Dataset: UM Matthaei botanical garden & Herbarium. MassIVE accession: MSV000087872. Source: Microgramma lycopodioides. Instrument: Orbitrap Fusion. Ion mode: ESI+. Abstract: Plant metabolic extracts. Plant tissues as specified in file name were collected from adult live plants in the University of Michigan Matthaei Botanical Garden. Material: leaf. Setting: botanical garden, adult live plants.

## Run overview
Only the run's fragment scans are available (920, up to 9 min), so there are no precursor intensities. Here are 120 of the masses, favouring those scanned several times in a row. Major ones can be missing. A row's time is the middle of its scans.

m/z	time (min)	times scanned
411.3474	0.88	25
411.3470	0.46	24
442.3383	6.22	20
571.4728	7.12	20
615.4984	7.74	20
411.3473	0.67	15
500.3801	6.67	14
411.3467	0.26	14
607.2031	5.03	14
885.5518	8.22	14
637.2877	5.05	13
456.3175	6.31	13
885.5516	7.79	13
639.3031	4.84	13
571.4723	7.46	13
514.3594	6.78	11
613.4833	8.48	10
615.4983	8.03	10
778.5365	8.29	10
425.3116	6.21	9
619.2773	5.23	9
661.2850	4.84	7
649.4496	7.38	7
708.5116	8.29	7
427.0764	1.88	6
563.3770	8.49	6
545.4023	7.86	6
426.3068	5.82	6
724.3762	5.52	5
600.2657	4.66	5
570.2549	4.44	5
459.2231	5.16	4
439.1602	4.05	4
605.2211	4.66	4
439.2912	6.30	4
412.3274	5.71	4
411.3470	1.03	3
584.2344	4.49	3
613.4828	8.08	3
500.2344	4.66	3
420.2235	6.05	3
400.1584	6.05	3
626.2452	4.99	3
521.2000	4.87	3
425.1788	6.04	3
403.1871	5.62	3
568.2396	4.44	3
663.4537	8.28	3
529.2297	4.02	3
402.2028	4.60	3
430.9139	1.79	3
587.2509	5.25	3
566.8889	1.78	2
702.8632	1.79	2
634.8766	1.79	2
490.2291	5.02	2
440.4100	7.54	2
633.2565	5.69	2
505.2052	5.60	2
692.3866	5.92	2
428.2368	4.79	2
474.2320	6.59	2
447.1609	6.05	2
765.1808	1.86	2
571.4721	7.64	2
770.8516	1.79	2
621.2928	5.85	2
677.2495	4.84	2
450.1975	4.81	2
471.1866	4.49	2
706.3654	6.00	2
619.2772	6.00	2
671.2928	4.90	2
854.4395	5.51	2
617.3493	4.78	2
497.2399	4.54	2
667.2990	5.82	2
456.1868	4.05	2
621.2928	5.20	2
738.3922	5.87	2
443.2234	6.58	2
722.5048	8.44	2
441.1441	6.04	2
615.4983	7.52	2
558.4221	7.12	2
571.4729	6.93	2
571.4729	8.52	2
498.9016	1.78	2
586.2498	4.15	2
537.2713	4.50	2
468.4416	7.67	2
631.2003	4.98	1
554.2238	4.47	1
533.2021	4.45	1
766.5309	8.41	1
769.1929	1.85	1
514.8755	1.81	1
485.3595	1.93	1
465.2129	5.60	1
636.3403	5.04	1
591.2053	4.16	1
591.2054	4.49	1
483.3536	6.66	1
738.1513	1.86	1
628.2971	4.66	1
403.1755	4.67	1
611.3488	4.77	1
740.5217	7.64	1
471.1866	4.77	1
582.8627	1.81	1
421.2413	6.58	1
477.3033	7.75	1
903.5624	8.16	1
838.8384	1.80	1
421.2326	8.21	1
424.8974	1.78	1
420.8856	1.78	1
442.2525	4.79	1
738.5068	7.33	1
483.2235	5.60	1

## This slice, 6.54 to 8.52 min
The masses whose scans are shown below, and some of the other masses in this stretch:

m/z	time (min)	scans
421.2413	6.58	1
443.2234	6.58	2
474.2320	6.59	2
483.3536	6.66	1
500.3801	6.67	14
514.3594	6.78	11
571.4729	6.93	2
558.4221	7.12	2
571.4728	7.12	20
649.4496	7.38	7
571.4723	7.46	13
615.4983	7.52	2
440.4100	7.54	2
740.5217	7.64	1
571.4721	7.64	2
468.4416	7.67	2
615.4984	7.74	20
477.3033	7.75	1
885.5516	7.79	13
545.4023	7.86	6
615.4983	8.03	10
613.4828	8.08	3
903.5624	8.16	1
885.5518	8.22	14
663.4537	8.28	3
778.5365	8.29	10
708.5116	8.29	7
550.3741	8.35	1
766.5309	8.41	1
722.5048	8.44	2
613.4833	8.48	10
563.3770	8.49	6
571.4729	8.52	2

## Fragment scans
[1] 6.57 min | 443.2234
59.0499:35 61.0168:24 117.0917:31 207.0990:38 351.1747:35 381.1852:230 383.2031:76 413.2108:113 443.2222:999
Tentative composition C16H32N6NaO7+. (p = 0.66).
Peaks:
  59.0499 C3H7O+
  117.0917 C6H13O2+
  351.1747 C13H24N6NaO4+ (loss of C3H8O3)
  381.1852 C14H26N6NaO5+ (loss of C2H6O2)
  413.2108 C15H30N6NaO6+ (loss of CH2O)
  443.2222 C16H32N6NaO7+ precursor

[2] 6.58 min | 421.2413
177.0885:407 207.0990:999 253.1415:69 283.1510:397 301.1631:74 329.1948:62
[M+H]+ of C16H32N6O7, probably COCOCN(COC)c1nc(N(COC)COC)nc(N(COC)COC)n1. (p = 0.75).
Structure candidates for C16H32N6O7 [M+H]+, most likely first:
  COCOCN(COC)c1nc(N(COC)COC)nc(N(COC)COC)n1: 75%
  none of these: 25%
Peaks:
  177.0885 C7H9N6+
  207.0990 C8H11N6O+
  283.1510 C10H23N2O7+ (loss of C6H10N4)
  301.1631 C11H21N6O4+ (loss of C5H12O3)

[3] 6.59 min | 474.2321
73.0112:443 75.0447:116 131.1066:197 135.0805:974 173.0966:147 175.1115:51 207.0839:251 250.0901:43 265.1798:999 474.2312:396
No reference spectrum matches. Formula candidates: C26H36NO5S+, score 0.28. Low-mass fragments fit 75.0447 C3H7O2+.

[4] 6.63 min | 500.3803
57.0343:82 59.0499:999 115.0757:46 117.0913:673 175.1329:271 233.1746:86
[M+NH4]+ of C24H50O9, probably PPG (8), CC(O)COC(C)COC(C)COC(C)COC(C)COC(C)COC(C)COC(C)CO. (p = 0.72).
Structure candidates for C24H50O9 [M+NH4]+, most likely first:
  PPG (8), CC(O)COC(C)COC(C)COC(C)COC(C)COC(C)COC(C)COC(C)CO: 72%
  CC(O)COC(C)COC(C)COC(C)COCC(C)OCC(C)OCC(C)OCC(C)O: 6%
  none of these: 22%
Peaks:
  57.0343 C3H5O+
  59.0499 C3H7O+
  115.0757 C6H11O2+
  117.0913 C6H13O2+
  175.1329 C9H19O3+
  233.1746 C12H25O4+

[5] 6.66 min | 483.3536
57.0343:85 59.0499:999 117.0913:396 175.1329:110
Elutes with scan 4, and the two masses fit one molecule, C24H50O9, as [M+NH4]+ there and [M+H]+ here. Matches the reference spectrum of PPG (8). Formula C24H50O9, ion [M+H]+, structure CC(O)COC(C)COC(C)COC(C)COC(C)COC(C)COC(C)COC(C)CO. A positional isomer or stereoisomer could give the same spectrum.
Peaks:
  57.0343 C3H5O+
  59.0499 C3H7O+
  117.0913 C6H13O2+
  175.1329 C9H19O3+

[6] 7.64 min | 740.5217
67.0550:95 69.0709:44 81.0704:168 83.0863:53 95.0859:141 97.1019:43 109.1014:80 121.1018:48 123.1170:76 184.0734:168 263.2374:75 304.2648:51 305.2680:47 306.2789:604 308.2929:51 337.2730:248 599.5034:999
The ion is C41H75NO8P+. (p = 0.99). Class: Glycerophospholipids.
Peaks:
  67.0550 C5H7+
  69.0709 C5H9+
  81.0704 C6H9+
  83.0863 C6H11+
  95.0859 C7H11+
  97.1019 C7H13+
  109.1014 C8H13+
  121.1018 C9H13+
  123.1170 C9H15+
  184.0734 C5H15NO4P+
  263.2374 C18H31O+
  304.2648 C20H34NO+
  305.2680 C17H37O4+
  306.2789 C20H36NO+
  337.2730 C21H37O3+
  599.5034 C39H67O4+ (loss of C2H8NO4P)

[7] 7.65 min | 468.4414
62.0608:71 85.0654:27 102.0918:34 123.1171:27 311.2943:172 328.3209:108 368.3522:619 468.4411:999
Likely CCCCCCCCCCCCCCCCCC(=O)OCCN1C(C)(C)CC(O)CC1(C)C or a close isomer (C29H57NO3, [M+H]+). (p = 0.71).
Peaks:
  62.0608 C2H8NO+
  85.0654 C5H9O+
  102.0918 C5H12NO+
  123.1171 C9H15+
  311.2943 C20H39O2+ (loss of C9H19NO)
  328.3209 C20H42NO2+ (loss of C9H16O)
  368.3522 C23H46NO2+ (loss of C6H12O)
  468.4411 C29H58NO3+ precursor

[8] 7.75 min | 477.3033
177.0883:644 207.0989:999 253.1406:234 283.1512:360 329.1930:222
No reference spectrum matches. Formula: undetermined.

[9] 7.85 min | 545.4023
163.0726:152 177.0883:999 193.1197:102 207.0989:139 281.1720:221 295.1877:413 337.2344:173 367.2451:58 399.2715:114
Tentative composition C26H53N6O6+. (p = 0.54).
Peaks:
  163.0726 C6H7N6+
  177.0883 C7H9N6+
  193.1197 C8H13N6+
  207.0989 C8H11N6O+
  337.2344 C15H33N2O6+
  399.2715 C18H35N6O4+ (loss of C8H18O2)

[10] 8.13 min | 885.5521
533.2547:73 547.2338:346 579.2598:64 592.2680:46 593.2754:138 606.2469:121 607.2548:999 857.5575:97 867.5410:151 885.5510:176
[M+H]+ of C55H72N4O6; a weak lead is Pheophytin-b, C=Cc1c(C)c2cc3nc(c4c5[nH]c(cc6nc(cc1[nH]2)C(C=O)=C6CC)c(C)c5C(=O)C4C(=O)OC)C(CCC(=O)OCC=C(C)CCCC(C)CCCC(C)CCCC(C)C)C3C or something close to it. A better scan would help confirm this. (p = 0.58).
Peaks:
  533.2547 C33H33N4O3+
  547.2338 C33H31N4O4+
  579.2598 C34H35N4O5+
  592.2680 C37H38NO6+
  593.2754 C35H37N4O5+
  606.2469 C35H34N4O6+•
  607.2548 C35H35N4O6+
  857.5575 C54H73N4O5+ (loss of CO)
  867.5410 C55H71N4O5+ (loss of H2O)
  885.5510 C55H73N4O6+ precursor

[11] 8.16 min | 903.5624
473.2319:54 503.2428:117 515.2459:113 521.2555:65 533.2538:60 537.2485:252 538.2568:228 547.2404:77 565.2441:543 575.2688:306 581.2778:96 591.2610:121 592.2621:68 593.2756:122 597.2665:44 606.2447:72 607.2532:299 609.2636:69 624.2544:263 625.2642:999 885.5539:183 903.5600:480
[M+H]+ of C55H74N4O7; a weak lead is C=Cc1c(C)c2cc3nc(c4c5nc(cc6[nH]c(cc1[nH]2)c(C)c6CC)C(C)=C5C(=O)OC4(O)C(=O)OC)C(CCC(=O)OCC=C(C)CCCC(C)CCCC(C)CCCC(C)C)C3C or something close to it. (p = 0.60). Class: Tetrapyrroles and derivatives.
Peaks:
  537.2485 C32H33N4O4+
  565.2441 C33H33N4O5+
  575.2688 C35H35N4O4+
  581.2778 C34H37N4O5+
  591.2610 C35H35N4O5+
  593.2756 C35H37N4O5+
  607.2532 C35H35N4O6+
  625.2642 C35H37N4O7+
  885.5539 C55H73N4O6+ (loss of H2O)
  903.5600 C55H75N4O7+ precursor

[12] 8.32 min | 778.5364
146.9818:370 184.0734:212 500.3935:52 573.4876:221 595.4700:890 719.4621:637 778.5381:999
Tentative composition C42H78NNaO8P+. (p = 0.51). Class: Glycerophospholipids.
Peaks:
  146.9818 C2H5NaO4P+
  719.4621 C39H69NaO8P+ (loss of C3H9N)
  778.5381 C42H78NNaO8P+ precursor

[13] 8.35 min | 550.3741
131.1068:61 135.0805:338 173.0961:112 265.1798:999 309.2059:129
Tentatively CCCCOCCOCC(O)COc1ccc(C(C)(C)c2ccc(OCC(O)COCCCC)cc2)cc1 (C31H48O7, [M+NH4]+). (p = 0.65).
Structure candidates for C31H48O7 [M+NH4]+, most likely first:
  CCCCOCCOCC(O)COc1ccc(C(C)(C)c2ccc(OCC(O)COCCCC)cc2)cc1: 65%
  CC(C)COCCOCC(O)COc1ccc(C(C)(C)c2ccc(OCC(O)COCC(C)C)cc2)cc1 (in silico): 3%
  none of these: 32%
Peaks:
  131.1068 C7H15O2+
  135.0805 C9H11O+
  173.0961 C12H13O+
  265.1798 C16H25O3+
  309.2059 C18H29O4+

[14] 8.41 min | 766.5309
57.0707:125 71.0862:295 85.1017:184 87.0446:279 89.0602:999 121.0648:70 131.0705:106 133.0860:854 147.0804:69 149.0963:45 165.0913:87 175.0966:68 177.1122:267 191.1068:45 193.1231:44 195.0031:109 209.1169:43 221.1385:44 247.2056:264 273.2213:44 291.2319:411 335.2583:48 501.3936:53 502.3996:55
[M+NH4]+ of C39H72O13; a weak lead is CCCCCCCCCc1ccc(OCCOCCOCCOCCOCCOCCOCCOCCOCCOCCOCCOCCO)cc1 or something close to it. (p = 0.52).
Structure candidates for C39H72O13 [M+NH4]+, most likely first:
  CCCCCCCCCc1ccc(OCCOCCOCCOCCOCCOCCOCCOCCOCCOCCOCCOCCO)cc1: 33%
  CCCCCCC(C)(C)c1ccc(OCCOCCOCCOCCOCCOCCOCCOCCOCCOCCOCCOCCO)cc1: 4%
  none of these: 63%
Peaks:
  57.0707 C4H9+
  71.0862 C5H11+
  85.1017 C6H13+
  87.0446 C4H7O2+
  89.0602 C4H9O2+
  121.0648 C8H9O+
  131.0705 C6H11O3+
  133.0860 C6H13O3+
  147.0804 C10H11O+
  149.0963 C10H13O+
  165.0913 C10H13O2+
  175.0966 C8H15O4+
  177.1122 C8H17O4+
  191.1068 C12H15O2+
  193.1231 C12H17O2+
  209.1169 C12H17O3+
  221.1385 C10H21O5+
  247.2056 C17H27O+
  273.2213 C19H29O+
  291.2319 C19H31O2+
  335.2583 C21H35O3+

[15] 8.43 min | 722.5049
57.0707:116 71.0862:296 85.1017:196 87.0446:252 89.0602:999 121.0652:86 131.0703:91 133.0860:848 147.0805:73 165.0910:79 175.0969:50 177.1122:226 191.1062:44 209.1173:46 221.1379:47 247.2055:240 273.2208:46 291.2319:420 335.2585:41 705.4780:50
[M+NH4]+ of C37H68O12; a weak lead is CCCCCCCCCc1ccc(OCCOCCOCCOCCOCCOCCOCCOCCOCCOCCOCCO)cc1 or something close to it. (p = 0.53).
Structure candidates for C37H68O12 [M+NH4]+, most likely first:
  CCCCCCCCCc1ccc(OCCOCCOCCOCCOCCOCCOCCOCCOCCOCCOCCO)cc1: 37%
  CCCCCCC(C)(C)c1ccc(OCCOCCOCCOCCOCCOCCOCCOCCOCCOCCOCCO)cc1: 11%
  CCC(C)CCC(CC)c1ccc(OCCOCCOCCOCCOCCOCCOCCOCCOCCOCCOCCO)cc1: 6%
  none of these: 46%
Peaks:
  57.0707 C4H9+
  71.0862 C5H11+
  85.1017 C6H13+
  87.0446 C4H7O2+
  89.0602 C4H9O2+
  121.0652 C8H9O+
  131.0703 C6H11O3+
  133.0860 C6H13O3+
  147.0805 C10H11O+
  165.0910 C10H13O2+
  175.0969 C8H15O4+
  177.1122 C8H17O4+
  191.1062 C12H15O2+
  209.1173 C12H17O3+
  221.1379 C10H21O5+
  247.2055 C17H27O+
  273.2208 C19H29O+
  291.2319 C19H31O2+
  335.2585 C21H35O3+
  705.4780 C37H69O12+ (loss of NH3)

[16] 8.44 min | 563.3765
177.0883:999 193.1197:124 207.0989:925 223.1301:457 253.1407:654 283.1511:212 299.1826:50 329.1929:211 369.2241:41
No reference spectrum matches. Formula candidates: C27H56NaO10+, score 0.29.

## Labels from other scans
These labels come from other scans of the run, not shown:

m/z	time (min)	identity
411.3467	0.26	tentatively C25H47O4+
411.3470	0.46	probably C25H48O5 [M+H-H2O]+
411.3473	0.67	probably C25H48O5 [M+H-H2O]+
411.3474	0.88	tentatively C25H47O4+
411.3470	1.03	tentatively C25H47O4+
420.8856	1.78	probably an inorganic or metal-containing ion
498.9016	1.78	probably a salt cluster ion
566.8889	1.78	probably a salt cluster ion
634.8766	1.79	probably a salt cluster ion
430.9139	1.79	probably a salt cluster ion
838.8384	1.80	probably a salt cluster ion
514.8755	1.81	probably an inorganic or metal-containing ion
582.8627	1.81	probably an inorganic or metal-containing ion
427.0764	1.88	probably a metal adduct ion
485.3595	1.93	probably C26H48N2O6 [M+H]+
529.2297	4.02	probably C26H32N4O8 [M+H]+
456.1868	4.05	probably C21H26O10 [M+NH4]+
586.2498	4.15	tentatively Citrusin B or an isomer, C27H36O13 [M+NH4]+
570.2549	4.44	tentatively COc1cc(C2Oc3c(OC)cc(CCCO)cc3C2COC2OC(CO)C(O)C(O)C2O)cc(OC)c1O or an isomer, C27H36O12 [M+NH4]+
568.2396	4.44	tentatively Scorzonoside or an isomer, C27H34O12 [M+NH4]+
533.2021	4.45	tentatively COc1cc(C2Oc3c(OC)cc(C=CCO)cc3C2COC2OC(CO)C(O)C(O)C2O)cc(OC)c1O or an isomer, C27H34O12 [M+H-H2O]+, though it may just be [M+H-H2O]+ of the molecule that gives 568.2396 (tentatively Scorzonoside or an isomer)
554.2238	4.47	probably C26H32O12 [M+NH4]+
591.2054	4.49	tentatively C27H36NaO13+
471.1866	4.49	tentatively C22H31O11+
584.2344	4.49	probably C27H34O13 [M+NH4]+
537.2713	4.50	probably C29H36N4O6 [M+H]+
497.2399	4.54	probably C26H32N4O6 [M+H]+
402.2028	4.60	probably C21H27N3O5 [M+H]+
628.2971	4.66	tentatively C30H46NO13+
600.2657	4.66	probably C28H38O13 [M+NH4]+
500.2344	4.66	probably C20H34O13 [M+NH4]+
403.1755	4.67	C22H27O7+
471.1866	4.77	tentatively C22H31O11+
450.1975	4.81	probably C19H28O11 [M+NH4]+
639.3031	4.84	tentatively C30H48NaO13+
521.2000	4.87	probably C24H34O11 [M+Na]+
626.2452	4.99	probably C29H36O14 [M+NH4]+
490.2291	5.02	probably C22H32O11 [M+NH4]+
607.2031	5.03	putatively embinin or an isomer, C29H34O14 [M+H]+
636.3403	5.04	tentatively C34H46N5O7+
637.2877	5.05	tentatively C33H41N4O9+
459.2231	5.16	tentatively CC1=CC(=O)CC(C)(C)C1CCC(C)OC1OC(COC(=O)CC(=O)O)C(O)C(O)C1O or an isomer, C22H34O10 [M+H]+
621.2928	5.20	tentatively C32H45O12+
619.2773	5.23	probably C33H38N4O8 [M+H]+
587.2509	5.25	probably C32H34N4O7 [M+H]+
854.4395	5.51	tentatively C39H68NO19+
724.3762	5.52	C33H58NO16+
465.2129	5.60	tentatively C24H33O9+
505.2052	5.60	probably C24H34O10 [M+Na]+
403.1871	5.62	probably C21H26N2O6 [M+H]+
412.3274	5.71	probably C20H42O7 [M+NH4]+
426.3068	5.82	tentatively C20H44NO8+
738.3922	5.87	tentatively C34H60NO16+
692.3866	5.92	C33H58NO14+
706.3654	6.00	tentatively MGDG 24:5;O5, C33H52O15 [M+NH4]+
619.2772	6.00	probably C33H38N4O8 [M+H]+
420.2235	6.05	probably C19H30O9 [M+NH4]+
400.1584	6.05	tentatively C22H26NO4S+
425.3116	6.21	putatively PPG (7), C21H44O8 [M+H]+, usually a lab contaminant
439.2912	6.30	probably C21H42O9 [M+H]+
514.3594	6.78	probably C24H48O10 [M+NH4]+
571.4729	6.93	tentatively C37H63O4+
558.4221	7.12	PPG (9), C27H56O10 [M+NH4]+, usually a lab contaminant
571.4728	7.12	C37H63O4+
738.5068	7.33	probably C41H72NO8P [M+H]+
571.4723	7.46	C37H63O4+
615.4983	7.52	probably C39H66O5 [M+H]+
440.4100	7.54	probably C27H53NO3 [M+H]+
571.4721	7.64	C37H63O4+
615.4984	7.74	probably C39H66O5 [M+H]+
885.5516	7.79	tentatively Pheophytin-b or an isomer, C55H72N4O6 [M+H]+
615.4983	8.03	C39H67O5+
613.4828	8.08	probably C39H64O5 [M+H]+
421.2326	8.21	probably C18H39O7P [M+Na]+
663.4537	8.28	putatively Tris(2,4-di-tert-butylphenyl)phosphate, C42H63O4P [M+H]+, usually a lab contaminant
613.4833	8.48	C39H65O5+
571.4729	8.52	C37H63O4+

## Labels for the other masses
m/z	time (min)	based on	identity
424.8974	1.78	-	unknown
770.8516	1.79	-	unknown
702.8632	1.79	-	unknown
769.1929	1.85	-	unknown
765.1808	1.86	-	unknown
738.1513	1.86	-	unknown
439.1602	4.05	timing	probably [M+H]+ of the molecule that gives 456.1868 (C21H26O10)
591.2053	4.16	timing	probably [M+Na]+ of the molecule that gives 586.2498 (tentatively Citrusin B or an isomer)
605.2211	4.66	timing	probably [M+Na]+ of the molecule that gives 600.2657 (C28H38O13)
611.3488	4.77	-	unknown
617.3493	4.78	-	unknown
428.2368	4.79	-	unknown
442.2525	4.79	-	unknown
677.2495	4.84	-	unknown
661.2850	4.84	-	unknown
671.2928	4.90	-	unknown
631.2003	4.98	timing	probably [M+Na]+ of the molecule that gives 626.2452 (C29H36O14)
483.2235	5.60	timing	probably [M+H]+ of the molecule that gives 505.2052 (C24H34O10)
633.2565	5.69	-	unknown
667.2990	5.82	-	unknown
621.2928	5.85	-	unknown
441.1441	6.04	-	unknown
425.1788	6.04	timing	probably [M+Na]+ of the molecule that gives 420.2235 (C19H30O9)
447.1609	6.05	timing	probably [M+2Na-H]+ of the molecule that gives 420.2235 (C19H30O9)
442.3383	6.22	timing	probably [M+NH4]+ of the molecule that gives 425.3116 (putatively PPG (7)), usually a lab contaminant
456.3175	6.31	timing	probably [M+NH4]+ of the molecule that gives 439.2912 (C21H42O9)
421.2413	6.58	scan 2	likely COCOCN(COC)c1nc(N(COC)COC)nc(N(COC)COC)n1, C16H32N6O7 [M+H]+, usually a lab contaminant
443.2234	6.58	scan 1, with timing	probably [M+Na]+ of the molecule that gives 421.2413 (likely COCOCN(COC)c1nc(N(COC)COC)nc(N(COC)COC)n1), usually a lab contaminant
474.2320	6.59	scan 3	unknown
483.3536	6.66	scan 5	putatively PPG (8), C24H50O9 [M+H]+, usually a lab contaminant
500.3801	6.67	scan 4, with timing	probably [M+NH4]+ of the molecule that gives 483.3536 (putatively PPG (8)), usually a lab contaminant
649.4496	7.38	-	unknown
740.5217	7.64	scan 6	C41H75NO8P+
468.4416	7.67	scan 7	likely CCCCCCCCCCCCCCCCCC(=O)OCCN1C(C)(C)CC(O)CC1(C)C or an isomer, C29H57NO3 [M+H]+, usually a lab contaminant
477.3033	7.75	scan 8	unknown
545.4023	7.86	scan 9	tentatively C26H53N6O6+
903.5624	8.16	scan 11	tentatively C=Cc1c(C)c2cc3nc(c4c5nc(cc6[nH]c(cc1[nH]2)c(C)c6CC)C(C)=C5C(=O)OC4(O)C(=O)OC)C(CCC(=O)OCC=C(C)CCCC(C)CCCC(C)CCCC(C)C)C3C or an isomer, C55H74N4O7 [M+H]+
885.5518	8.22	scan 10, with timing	tentatively Pheophytin-b or an isomer, C55H72N4O6 [M+H]+, though it may just be [M+H-H2O]+ of the molecule that gives 903.5624 (C55H74N4O7)
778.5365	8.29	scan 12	tentatively C42H78NNaO8P+
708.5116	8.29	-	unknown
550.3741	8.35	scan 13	tentatively CCCCOCCOCC(O)COc1ccc(C(C)(C)c2ccc(OCC(O)COCCCC)cc2)cc1, C31H48O7 [M+NH4]+, usually a lab contaminant
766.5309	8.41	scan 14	tentatively CCCCCCCCCc1ccc(OCCOCCOCCOCCOCCOCCOCCOCCOCCOCCOCCOCCO)cc1 or an isomer, C39H72O13 [M+NH4]+, usually a lab contaminant
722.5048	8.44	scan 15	tentatively CCCCCCCCCc1ccc(OCCOCCOCCOCCOCCOCCOCCOCCOCCOCCOCCO)cc1 or an isomer, C37H68O12 [M+NH4]+, usually a lab contaminant
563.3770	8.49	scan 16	unknown

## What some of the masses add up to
- At 4.05 min, 2 masses probably come from one molecule, C21H26O10: 456.1868 [M+NH4]+ and 439.1602 [M+H]+.
- At 4.15 min, 2 masses probably come from one molecule, tentatively Citrusin B or an isomer (C27H36O13): 586.2498 [M+NH4]+ and 591.2053 [M+Na]+.
- At 4.66 min, 2 masses probably come from one molecule, C28H38O13: 600.2657 [M+NH4]+ and 605.2211 [M+Na]+.
- At 4.99 min, 2 masses probably come from one molecule, C29H36O14: 626.2452 [M+NH4]+ and 631.2003 [M+Na]+.
- At 5.60 min, 2 masses probably come from one molecule, C24H34O10: 505.2052 [M+Na]+ and 483.2235 [M+H]+.
- At 6.05 min, 3 masses probably come from one molecule, C19H30O9: 420.2235 [M+NH4]+, 425.1788 [M+Na]+ and 447.1609 [M+2Na-H]+.
- At 6.21 min, 2 masses probably come from one molecule, putatively PPG (7) (C21H44O8), usually a lab contaminant: 425.3116 [M+H]+ and 442.3383 [M+NH4]+.
- At 6.30 min, 2 masses probably come from one molecule, C21H42O9: 439.2912 [M+H]+ and 456.3175 [M+NH4]+.
- At 6.58 min, 2 masses probably come from one molecule, likely COCOCN(COC)c1nc(N(COC)COC)nc(N(COC)COC)n1 (C16H32N6O7), usually a lab contaminant: 421.2413 [M+H]+ and 443.2234 [M+Na]+.
- At 6.66 min, 2 masses probably come from one molecule, putatively PPG (8) (C24H50O9), usually a lab contaminant: 483.3536 [M+H]+ and 500.3801 [M+NH4]+.